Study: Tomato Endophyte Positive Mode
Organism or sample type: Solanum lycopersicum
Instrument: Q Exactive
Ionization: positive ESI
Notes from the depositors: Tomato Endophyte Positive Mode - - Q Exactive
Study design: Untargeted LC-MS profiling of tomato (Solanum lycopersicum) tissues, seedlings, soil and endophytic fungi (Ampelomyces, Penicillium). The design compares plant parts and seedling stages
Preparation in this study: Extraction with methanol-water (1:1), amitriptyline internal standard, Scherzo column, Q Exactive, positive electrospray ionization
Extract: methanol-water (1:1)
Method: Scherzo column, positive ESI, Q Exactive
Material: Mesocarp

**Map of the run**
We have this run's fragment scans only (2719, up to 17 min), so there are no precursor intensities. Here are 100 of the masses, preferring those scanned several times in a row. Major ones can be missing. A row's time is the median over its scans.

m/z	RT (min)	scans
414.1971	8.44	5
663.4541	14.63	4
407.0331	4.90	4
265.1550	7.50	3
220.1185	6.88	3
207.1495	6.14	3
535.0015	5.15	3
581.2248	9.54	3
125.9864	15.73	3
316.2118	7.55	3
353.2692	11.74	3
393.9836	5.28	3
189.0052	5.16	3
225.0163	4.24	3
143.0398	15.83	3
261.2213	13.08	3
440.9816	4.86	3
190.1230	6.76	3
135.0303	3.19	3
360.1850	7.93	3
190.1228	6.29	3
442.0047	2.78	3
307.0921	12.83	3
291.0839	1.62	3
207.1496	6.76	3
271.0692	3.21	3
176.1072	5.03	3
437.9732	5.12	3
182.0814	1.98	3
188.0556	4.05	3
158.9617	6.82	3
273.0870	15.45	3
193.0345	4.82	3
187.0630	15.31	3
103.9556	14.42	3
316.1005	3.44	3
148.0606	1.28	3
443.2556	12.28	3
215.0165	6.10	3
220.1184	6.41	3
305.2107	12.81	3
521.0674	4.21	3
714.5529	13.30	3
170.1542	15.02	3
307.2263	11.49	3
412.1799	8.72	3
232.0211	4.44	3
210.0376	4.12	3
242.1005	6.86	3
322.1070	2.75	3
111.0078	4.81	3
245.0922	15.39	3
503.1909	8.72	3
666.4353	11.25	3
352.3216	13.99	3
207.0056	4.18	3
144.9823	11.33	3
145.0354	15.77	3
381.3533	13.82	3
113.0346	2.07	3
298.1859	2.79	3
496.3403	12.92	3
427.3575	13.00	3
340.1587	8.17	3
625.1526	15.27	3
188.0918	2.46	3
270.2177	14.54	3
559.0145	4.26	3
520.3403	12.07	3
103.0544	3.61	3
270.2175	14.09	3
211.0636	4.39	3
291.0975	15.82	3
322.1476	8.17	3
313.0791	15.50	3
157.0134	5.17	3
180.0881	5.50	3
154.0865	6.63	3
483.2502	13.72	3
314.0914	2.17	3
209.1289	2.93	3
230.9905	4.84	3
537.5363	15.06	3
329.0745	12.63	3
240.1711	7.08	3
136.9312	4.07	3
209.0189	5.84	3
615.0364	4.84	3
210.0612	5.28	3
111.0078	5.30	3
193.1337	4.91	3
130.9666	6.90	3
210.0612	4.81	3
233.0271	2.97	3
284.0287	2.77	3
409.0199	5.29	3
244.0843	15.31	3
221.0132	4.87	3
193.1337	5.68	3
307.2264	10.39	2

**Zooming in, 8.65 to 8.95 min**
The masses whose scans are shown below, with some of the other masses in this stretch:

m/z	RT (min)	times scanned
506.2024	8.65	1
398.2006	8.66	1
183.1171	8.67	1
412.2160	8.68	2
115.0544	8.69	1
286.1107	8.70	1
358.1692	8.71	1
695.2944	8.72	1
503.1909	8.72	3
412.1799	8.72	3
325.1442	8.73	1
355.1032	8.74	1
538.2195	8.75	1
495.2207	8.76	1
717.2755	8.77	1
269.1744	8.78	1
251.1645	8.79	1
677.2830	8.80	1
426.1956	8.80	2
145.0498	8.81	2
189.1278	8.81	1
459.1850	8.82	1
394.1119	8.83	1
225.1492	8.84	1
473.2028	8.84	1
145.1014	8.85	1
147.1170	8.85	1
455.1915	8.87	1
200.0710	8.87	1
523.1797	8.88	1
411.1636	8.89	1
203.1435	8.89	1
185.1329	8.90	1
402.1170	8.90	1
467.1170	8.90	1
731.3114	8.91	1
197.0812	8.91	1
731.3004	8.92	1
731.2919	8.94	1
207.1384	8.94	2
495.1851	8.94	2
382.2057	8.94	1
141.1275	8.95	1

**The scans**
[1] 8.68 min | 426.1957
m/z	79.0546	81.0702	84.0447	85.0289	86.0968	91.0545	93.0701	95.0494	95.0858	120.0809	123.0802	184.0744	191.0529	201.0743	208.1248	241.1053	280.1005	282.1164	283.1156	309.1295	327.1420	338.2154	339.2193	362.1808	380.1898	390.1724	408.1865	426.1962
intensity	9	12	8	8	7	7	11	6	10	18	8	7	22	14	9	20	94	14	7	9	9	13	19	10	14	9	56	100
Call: Tentative composition C21H32NO6S+. Estimated probability 0.53.
Ranked candidates for C21H31NO6S [M+H]+:
15% N-hydroxymethyllatrunculin B, CC1=CC(=O)OC2CC(CCC(C)C=CCC1)OC(O)(C1CSC(=O)N1CO)C2
85% something else
Peak formulas, by exact mass:
79.0546 C6H7+
81.0702 C6H9+
84.0447 C4H6NO+
85.0289 C4H5O2+
86.0968 C5H12N+
91.0545 C7H7+
93.0701 C7H9+
95.0494 C6H7O+
95.0858 C7H11+
120.0809 C8H10N+
123.0802 C8H11O+
191.0529 C11H11OS+
201.0743 C13H13S+
280.1005 C14H18NO3S+ (loss of C7H14O3)
282.1164 C14H20NO3S+ (loss of C7H12O3)
283.1156 C18H19OS+
327.1420 C20H23O2S+
338.2154 C19H32NO2S+ (loss of C2O4)
362.1808 C20H28NO3S+ (loss of CH2O2 + H2O)
380.1898 C20H30NO4S+ (loss of CH2O2)
390.1724 C21H28NO4S+ (loss of 2 H2O)
408.1865 C21H30NO5S+ (loss of H2O)
426.1962 precursor

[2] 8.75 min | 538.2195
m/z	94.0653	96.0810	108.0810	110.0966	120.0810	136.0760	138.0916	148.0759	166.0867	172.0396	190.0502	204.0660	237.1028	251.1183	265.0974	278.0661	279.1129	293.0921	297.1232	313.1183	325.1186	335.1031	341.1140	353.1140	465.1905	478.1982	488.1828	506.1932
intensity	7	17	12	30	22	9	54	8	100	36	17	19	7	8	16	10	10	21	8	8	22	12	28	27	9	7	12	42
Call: Ion C28H32N3O8+, likely [M+H]+ of C28H31N3O8; structure open. Estimated probability 0.94.
Peak formulas, by exact mass:
94.0653 C6H8N+
96.0810 C6H10N+
108.0810 C7H10N+
110.0966 C7H12N+
120.0810 C8H10N+
136.0760 C8H10NO+
138.0916 C8H12NO+
148.0759 C9H10NO+
166.0867 C9H12NO2+
172.0396 C10H6NO2+
190.0502 C10H8NO3+
204.0660 C11H10NO3+
237.1028 C15H13N2O+
251.1183 C16H15N2O+
265.0974 C16H13N2O2+
278.0661 C13H12NO6+
279.1129 C17H15N2O2+
293.0921 C17H13N2O3+
297.1232 C17H17N2O3+
313.1183 C17H17N2O4+
325.1186 C18H17N2O4+
335.1031 C19H15N2O4+
341.1140 C18H17N2O5+ (loss of C10H15NO3)
353.1140 C19H17N2O5+ (loss of C9H15NO3)
465.1905 C27H29O7+ (loss of CH3N3O)
478.1982 C26H28N3O6+ (loss of C2H4O2)
488.1828 C27H26N3O6+
506.1932 C27H28N3O7+ (loss of CH4O)

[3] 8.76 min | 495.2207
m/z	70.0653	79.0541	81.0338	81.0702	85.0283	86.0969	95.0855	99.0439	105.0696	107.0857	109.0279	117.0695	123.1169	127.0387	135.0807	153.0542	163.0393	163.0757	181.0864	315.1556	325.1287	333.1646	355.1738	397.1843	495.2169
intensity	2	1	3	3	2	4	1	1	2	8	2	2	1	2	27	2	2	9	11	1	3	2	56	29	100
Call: Fragments with one fitting formula: 135.0807 C9H11O+, 107.0857 C8H11+, 86.0969 C5H12N+, 81.0338 C5H5O+. Formula candidates: C20H35N2O12+, score 0.10.

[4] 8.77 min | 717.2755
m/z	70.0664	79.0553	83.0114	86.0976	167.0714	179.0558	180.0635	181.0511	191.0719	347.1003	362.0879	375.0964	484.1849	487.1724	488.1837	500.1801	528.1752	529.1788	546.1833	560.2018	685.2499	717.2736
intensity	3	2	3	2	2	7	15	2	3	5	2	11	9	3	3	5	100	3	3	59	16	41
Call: Ion C35H42N4NaO11+, likely [M+Na]+ of C35H42N4O11; structure open. Estimated probability 0.82. Class: Tetrapyrroles and derivatives. Another ion of the same compound would help confirm this.
Peak formulas, by exact mass:
180.0635 C7H11NNaO3+
685.2499 C34H38N4NaO10+ (loss of CH4O)
717.2736 precursor

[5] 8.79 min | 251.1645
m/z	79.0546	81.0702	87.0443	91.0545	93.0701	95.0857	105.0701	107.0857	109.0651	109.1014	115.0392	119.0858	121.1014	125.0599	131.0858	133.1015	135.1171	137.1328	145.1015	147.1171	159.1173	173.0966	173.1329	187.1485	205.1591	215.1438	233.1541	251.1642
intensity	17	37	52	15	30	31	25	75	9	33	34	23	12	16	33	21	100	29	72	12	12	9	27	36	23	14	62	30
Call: Ion formula C15H23O3+; adduct and structure open. Estimated probability 1.00.
Peak formulas, by exact mass:
79.0546 C6H7+ (loss of C9H16O3)
81.0702 C6H9+ (loss of C9H14O3)
87.0443 C4H7O2+ (loss of C11H16O)
91.0545 C7H7+ (loss of C8H16O3)
93.0701 C7H9+ (loss of C8H14O3)
95.0857 C7H11+ (loss of C8H12O3)
105.0701 C8H9+ (loss of C7H14O3)
107.0857 C8H11+ (loss of C7H12O3)
109.0651 C7H9O+ (loss of C8H14O2)
109.1014 C8H13+ (loss of C7H10O3)
115.0392 C5H7O3+ (loss of C10H16)
119.0858 C9H11+ (loss of C6H12O3)
121.1014 C9H13+ (loss of C6H10O3)
125.0599 C7H9O2+ (loss of C8H14O)
131.0858 C10H11+ (loss of C5H12O3)
133.1015 C10H13+ (loss of C5H10O3)
135.1171 C10H15+ (loss of C5H8O3)
137.1328 C10H17+ (loss of C5H6O3)
145.1015 C11H13+ (loss of C4H10O3)
147.1171 C11H15+ (loss of C4H8O3)
159.1173 C12H15+ (loss of C3H8O3)
173.0966 C12H13O+
173.1329 C13H17+ (loss of C2H6O3)
187.1485 C14H19+ (loss of CH2O2 + H2O)
205.1591 C14H21O+ (loss of CH2O2)
215.1438 C15H19O+ (loss of 2 H2O)
233.1541 C15H21O2+ (loss of H2O)
251.1642 precursor

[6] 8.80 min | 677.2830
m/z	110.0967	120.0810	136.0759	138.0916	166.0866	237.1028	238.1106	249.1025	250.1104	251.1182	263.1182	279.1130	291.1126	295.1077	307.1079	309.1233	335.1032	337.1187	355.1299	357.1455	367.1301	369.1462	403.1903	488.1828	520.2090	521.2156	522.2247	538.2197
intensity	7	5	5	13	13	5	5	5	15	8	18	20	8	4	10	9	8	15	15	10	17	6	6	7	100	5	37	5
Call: Ion C35H41N4O10+, likely [M+H]+ of C35H40N4O10; structure open. Estimated probability 0.92. Class: Tetrapyrroles and derivatives.
Peak formulas, by exact mass:
110.0967 C7H12N+
120.0810 C8H10N+
136.0759 C8H10NO+
138.0916 C8H12NO+
166.0866 C9H12NO2+
237.1028 C15H13N2O+
249.1025 C16H13N2O+
250.1104 C16H14N2O+•
251.1182 C16H15N2O+
263.1182 C17H15N2O+
279.1130 C17H15N2O2+
291.1126 C18H15N2O2+
295.1077 C17H15N2O3+
307.1079 C18H15N2O3+
309.1233 C18H17N2O3+
335.1032 C19H15N2O4+
337.1187 C19H17N2O4+
355.1299 C19H19N2O5+
357.1455 C19H21N2O5+
367.1301 C20H19N2O5+
369.1462 C20H21N2O5+
488.1828 C27H26N3O6+ (loss of C8H15NO4)
520.2090 C28H30N3O7+ (loss of C7H11NO3)
522.2247 C28H32N3O7+ (loss of C7H9NO3)
538.2197 C28H32N3O8+ (loss of C7H9NO2)

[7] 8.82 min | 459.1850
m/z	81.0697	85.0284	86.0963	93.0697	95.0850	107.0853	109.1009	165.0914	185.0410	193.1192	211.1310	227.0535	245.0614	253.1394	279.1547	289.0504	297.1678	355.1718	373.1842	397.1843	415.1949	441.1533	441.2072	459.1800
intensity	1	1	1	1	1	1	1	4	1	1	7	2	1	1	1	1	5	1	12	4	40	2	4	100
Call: Neutral losses: CO2 to 415.1949, C3H2O3 to 373.1842.

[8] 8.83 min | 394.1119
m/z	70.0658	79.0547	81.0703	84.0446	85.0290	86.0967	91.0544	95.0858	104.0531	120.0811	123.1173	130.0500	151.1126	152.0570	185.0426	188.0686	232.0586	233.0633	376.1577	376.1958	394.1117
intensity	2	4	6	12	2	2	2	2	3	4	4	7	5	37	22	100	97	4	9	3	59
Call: Ion C16H21NNaO9+, likely [M+Na]+ of C16H21NO9; structure open. Estimated probability 0.94.
Ranked candidates for C16H21NO9 [M+Na]+:
45% O=C(NC(Cc1ccccc1)C(=O)O)OC1OC(CO)C(O)C(O)C1O
55% something else
Peak formulas, by exact mass:
81.0703 C6H9+
84.0446 C4H6NO+
120.0811 C8H10N+
130.0500 C5H8NO3+
151.1126 C10H15O+
185.0426 C6H10NaO5+
188.0686 C9H11NNaO2+
232.0586 C10H11NNaO4+ (loss of C6H10O5)
394.1117 precursor

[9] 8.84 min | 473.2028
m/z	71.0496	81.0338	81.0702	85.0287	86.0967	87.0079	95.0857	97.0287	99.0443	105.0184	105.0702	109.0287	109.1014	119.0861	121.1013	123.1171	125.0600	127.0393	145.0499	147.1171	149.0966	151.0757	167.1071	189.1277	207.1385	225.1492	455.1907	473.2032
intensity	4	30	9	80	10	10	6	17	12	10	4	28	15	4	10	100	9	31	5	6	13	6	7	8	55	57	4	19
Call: Best formula C22H32O11 as [M+H]+; not identified further.
Peak formulas, by exact mass:
71.0496 C4H7O+
81.0338 C5H5O+
81.0702 C6H9+
85.0287 C4H5O2+
87.0079 C3H3O3+
95.0857 C7H11+
97.0287 C5H5O2+
99.0443 C5H7O2+
105.0184 C3H5O4+
105.0702 C8H9+
109.0287 C6H5O2+
109.1014 C8H13+
121.1013 C9H13+
123.1171 C9H15+
125.0600 C7H9O2+
127.0393 C6H7O3+
145.0499 C6H9O4+
147.1171 C11H15+
149.0966 C10H13O+
151.0757 C9H11O2+
167.1071 C10H15O2+
189.1277 C13H17O+
207.1385 C13H19O2+
225.1492 C13H21O3+
455.1907 C22H31O10+ (loss of H2O)
473.2032 precursor

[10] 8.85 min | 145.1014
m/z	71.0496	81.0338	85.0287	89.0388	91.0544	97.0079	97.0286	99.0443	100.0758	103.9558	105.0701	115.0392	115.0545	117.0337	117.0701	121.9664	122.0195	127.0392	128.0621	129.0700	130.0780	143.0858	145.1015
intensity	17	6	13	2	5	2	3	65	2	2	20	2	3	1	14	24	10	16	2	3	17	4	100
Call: Tentative composition C11H13+.

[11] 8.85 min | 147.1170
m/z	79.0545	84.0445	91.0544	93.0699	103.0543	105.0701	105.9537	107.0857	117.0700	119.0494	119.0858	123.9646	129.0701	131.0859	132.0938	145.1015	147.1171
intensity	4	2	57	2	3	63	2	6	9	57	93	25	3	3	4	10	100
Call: Ion formula C11H15+; adduct and structure open. Estimated probability 1.00.
Peak formulas, by exact mass:
79.0545 C6H7+ (loss of C5H8)
91.0544 C7H7+ (loss of C4H8)
105.0701 C8H9+ (loss of C3H6)
107.0857 C8H11+ (loss of C3H4)
117.0700 C9H9+ (loss of C2H6)
119.0858 C9H11+ (loss of C2H4)
147.1171 precursor

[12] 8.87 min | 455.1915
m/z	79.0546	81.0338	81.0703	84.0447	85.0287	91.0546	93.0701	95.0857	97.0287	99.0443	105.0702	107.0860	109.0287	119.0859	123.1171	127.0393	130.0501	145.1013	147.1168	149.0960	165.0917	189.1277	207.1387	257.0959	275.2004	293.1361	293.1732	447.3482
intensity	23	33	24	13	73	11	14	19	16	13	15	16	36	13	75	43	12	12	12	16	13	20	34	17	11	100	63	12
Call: Comes out with scan 9, and the two masses fit one molecule, C22H32O11, as [M+H]+ there and [M+H-H2O]+ here. The ion is then C22H31O10+.
Peak formulas, by exact mass:
79.0546 C6H7+
81.0338 C5H5O+
81.0703 C6H9+
85.0287 C4H5O2+
91.0546 C7H7+
93.0701 C7H9+
95.0857 C7H11+
97.0287 C5H5O2+
99.0443 C5H7O2+
105.0702 C8H9+
107.0860 C8H11+
109.0287 C6H5O2+
119.0859 C9H11+
123.1171 C9H15+
127.0393 C6H7O3+
145.1013 C11H13+
147.1168 C11H15+
149.0960 C10H13O+
165.0917 C10H13O2+
189.1277 C13H17O+
207.1387 C13H19O2+
275.2004 C18H27O2+ (loss of C4H4O8)

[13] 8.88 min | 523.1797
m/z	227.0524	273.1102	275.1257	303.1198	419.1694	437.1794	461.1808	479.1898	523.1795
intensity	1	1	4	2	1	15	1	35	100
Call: Ion C23H32NaO12+, likely [M+Na]+ of C23H32O12; structure open. Estimated probability 0.95.
Peak formulas, by exact mass:
275.1257 C14H20NaO4+
303.1198 C15H20NaO5+
437.1794 C20H30NaO9+ (loss of C3H2O3)
479.1898 C22H32NaO10+ (loss of CO2)
523.1795 precursor

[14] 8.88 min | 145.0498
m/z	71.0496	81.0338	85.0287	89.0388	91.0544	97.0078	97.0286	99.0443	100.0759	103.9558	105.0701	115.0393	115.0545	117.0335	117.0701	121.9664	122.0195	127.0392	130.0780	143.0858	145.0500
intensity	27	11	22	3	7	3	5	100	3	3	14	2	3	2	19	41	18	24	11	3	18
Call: Ion formula C6H9O4+; adduct and structure open. A better scan would help confirm this. Estimated probability 0.98.
Peak formulas, by exact mass:
71.0496 C4H7O+ (loss of C2H2O3)
81.0338 C5H5O+ (loss of CH2O2 + H2O)
85.0287 C4H5O2+ (loss of C2H4O2)
97.0286 C5H5O2+ (loss of CH4O2)
99.0443 C5H7O2+ (loss of CH2O2)
127.0392 C6H7O3+ (loss of H2O)
145.0500 precursor

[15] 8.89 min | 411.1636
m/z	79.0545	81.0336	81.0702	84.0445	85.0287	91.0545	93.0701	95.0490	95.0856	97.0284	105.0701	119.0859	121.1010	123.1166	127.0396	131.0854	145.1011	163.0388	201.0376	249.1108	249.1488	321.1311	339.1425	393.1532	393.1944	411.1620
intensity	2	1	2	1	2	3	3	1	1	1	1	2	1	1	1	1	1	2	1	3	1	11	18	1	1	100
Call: Neutral losses: C6H10O5 to 249.1108. Fragments with one fitting formula: 127.0396 C6H7O3+, 123.1166 C9H15+, 119.0859 C9H11+, 105.0701 C8H9+, 95.0856 C7H11+, 93.0701 C7H9+, 91.0545 C7H7+, 85.0287 C4H5O2+, 84.0445 C4H6NO+, 81.0702 C6H9+, 79.0545 C6H7+. Commonly read as 91.0545 (benzyl or tropylium), though other structures fit. Formula candidates: C18H28NaO9+, score 0.25.

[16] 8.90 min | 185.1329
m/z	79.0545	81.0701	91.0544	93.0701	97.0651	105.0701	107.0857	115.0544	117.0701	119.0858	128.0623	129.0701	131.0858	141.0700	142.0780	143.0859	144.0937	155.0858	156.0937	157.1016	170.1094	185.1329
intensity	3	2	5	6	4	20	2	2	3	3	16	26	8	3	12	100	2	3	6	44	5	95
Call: Ion formula C14H17+; adduct and structure open. Estimated probability 1.00.
Peak formulas, by exact mass:
91.0544 C7H7+ (loss of C7H10)
93.0701 C7H9+ (loss of C7H8)
105.0701 C8H9+ (loss of C6H8)
128.0623 C10H8+•
129.0701 C10H9+ (loss of C4H8)
131.0858 C10H11+ (loss of C4H6)
142.0780 C11H10+•
143.0859 C11H11+ (loss of C3H6)
157.1016 C12H13+ (loss of C2H4)
185.1329 precursor

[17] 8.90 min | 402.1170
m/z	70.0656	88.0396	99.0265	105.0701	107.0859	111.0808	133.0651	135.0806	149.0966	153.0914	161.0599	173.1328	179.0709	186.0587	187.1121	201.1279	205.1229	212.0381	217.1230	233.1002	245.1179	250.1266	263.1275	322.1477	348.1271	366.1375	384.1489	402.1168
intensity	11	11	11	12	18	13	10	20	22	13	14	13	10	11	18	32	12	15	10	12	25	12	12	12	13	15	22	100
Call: Fragments with one fitting formula: 173.1328 C13H17+, 149.0966 C10H13O+, 111.0808 C7H11O+, 107.0859 C8H11+, 105.0701 C8H9+, 88.0396 C3H6NO2+, 70.0656 C4H8N+. Commonly read as 70.0656 (proline immonium), though other structures fit.

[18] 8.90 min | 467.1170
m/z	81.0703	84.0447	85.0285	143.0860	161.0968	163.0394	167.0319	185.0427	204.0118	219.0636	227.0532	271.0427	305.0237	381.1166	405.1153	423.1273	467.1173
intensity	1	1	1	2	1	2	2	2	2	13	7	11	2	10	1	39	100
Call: Ion C19H24NaO12+, likely [M+Na]+ of C19H24O12; structure open. Estimated probability 0.94. Class: Organooxygen compounds.
Peak formulas, by exact mass:
163.0394 C9H7O3+
167.0319 C6H8NaO4+
185.0427 C6H10NaO5+
219.0636 C10H12NaO4+
227.0532 C8H12NaO6+
271.0427 C9H12NaO8+ (loss of C10H12O4)
381.1166 C16H22NaO9+ (loss of C3H2O3)
423.1273 C18H24NaO10+ (loss of CO2)
467.1173 precursor

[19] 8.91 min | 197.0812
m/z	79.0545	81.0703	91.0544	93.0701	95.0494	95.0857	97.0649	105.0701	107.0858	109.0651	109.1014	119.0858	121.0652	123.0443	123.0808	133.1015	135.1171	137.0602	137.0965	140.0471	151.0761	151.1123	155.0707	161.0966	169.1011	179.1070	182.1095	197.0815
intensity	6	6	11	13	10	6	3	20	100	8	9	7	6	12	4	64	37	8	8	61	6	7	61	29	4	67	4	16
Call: Ion C10H13O4+, likely [M+H]+ of C10H12O4; structure open. Estimated probability 0.97.
Ranked candidates for C10H12O4 [M+H]+:
15% 3',5'-Dimethoxy-4'-hydroxyacetophenone, COc1cc(C(C)=O)cc(OC)c1O
4% 1-(3-hydroxy-4,5-dimethoxyphenyl)ethanone, COc1cc(C(C)=O)cc(O)c1OC
81% something else
Peak formulas, by exact mass:
79.0545 C6H7+ (loss of C4H6O4)
81.0703 C6H9+ (loss of C4H4O4)
91.0544 C7H7+ (loss of C3H6O4)
93.0701 C7H9+ (loss of C3H4O4)
95.0494 C6H7O+ (loss of C4H6O3)
95.0857 C7H11+ (loss of C3H2O4)
105.0701 C8H9+ (loss of C2H4O4)
107.0858 C8H11+ (loss of C2H2O4)
109.0651 C7H9O+ (loss of C3H4O3)
109.1014 C8H13+ (loss of C2O4)
119.0858 C9H11+ (loss of CH2O4)
121.0652 C8H9O+ (loss of C2H4O3)
123.0443 C7H7O2+ (loss of C3H6O2)
123.0808 C8H11O+ (loss of C2H2O3)
137.0602 C8H9O2+ (loss of C2H4O2)
140.0471 C7H8O3+•
151.0761 C9H11O2+ (loss of CH2O2)
155.0707 C8H11O3+ (loss of C2H2O)
197.0815 precursor

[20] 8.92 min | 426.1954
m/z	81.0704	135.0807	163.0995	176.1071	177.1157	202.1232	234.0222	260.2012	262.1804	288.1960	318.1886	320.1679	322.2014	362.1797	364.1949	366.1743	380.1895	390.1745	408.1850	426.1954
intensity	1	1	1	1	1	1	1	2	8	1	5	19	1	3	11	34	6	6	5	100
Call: Neutral losses: H2O to 408.1850, 2 H2O to 390.1745, CH2O2 to 380.1895, C2H4O2 to 366.1743. Formula candidates: C21H32NO6S+, score 0.84. The first would be C21H31NO6S as [M+H]+. Assuming C21H32NO6S+: fragments: 408.1850 C21H30NO5S+, 390.1745 C21H28NO4S+, 380.1895 C20H30NO4S+, 366.1743 C19H28NO4S+, 364.1949 C20H30NO3S+, 362.1797 C20H28NO3S+, 320.1679 C18H26NO2S+, 318.1886 C19H28NOS+, 288.1960 C18H26NO2+, 262.1804 C16H24NO2+, 260.2012 C17H26NO+.

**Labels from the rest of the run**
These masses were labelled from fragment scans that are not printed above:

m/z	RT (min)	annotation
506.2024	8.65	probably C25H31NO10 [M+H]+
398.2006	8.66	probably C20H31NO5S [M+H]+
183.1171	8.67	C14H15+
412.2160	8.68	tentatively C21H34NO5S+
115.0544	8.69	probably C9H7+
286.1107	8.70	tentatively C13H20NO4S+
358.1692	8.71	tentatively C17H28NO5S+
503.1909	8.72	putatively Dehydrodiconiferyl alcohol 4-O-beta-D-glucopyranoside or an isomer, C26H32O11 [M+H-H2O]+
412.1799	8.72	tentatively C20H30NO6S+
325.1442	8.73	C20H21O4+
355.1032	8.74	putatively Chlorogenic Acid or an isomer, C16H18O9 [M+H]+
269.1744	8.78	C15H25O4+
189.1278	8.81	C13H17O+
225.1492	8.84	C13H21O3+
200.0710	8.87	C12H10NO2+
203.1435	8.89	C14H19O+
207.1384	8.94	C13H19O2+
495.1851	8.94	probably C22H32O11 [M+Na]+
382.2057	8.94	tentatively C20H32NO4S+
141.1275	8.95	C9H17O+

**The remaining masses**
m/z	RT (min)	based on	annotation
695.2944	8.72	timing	probably [M+H]+ of the molecule that gives 717.2755 (C35H42N4O11)
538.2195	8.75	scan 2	probably C28H31N3O8 [M+H]+
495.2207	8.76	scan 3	unknown
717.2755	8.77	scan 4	probably C35H42N4O11 [M+Na]+
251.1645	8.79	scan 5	C15H23O3+
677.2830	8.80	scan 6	probably C35H40N4O10 [M+H]+
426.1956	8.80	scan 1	tentatively C21H32NO6S+
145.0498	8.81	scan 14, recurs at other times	probably C6H9O4+ (perhaps background, or a peak's tail)
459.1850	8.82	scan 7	unknown
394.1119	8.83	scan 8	probably C16H21NO9 [M+Na]+
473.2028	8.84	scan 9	probably C22H32O11 [M+H]+
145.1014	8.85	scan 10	tentatively C11H13+
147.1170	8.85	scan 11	C11H15+
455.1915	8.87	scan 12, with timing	probably [M+H-H2O]+ of the molecule that gives 473.2028 (C22H32O11)
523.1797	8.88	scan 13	probably C23H32O12 [M+Na]+
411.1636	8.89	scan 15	unknown
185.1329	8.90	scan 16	C14H17+
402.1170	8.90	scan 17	unknown
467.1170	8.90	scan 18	probably C19H24O12 [M+Na]+
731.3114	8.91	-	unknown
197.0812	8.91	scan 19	probably C10H12O4 [M+H]+
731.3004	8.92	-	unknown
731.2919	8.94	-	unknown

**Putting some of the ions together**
- At 8.77 min, 2 masses probably come from one molecule, C35H42N4O11: 717.2755 [M+Na]+ and 695.2944 [M+H]+.
- At 8.84 min, 2 masses probably come from one molecule, C22H32O11: 473.2028 [M+H]+ and 455.1915 [M+H-H2O]+.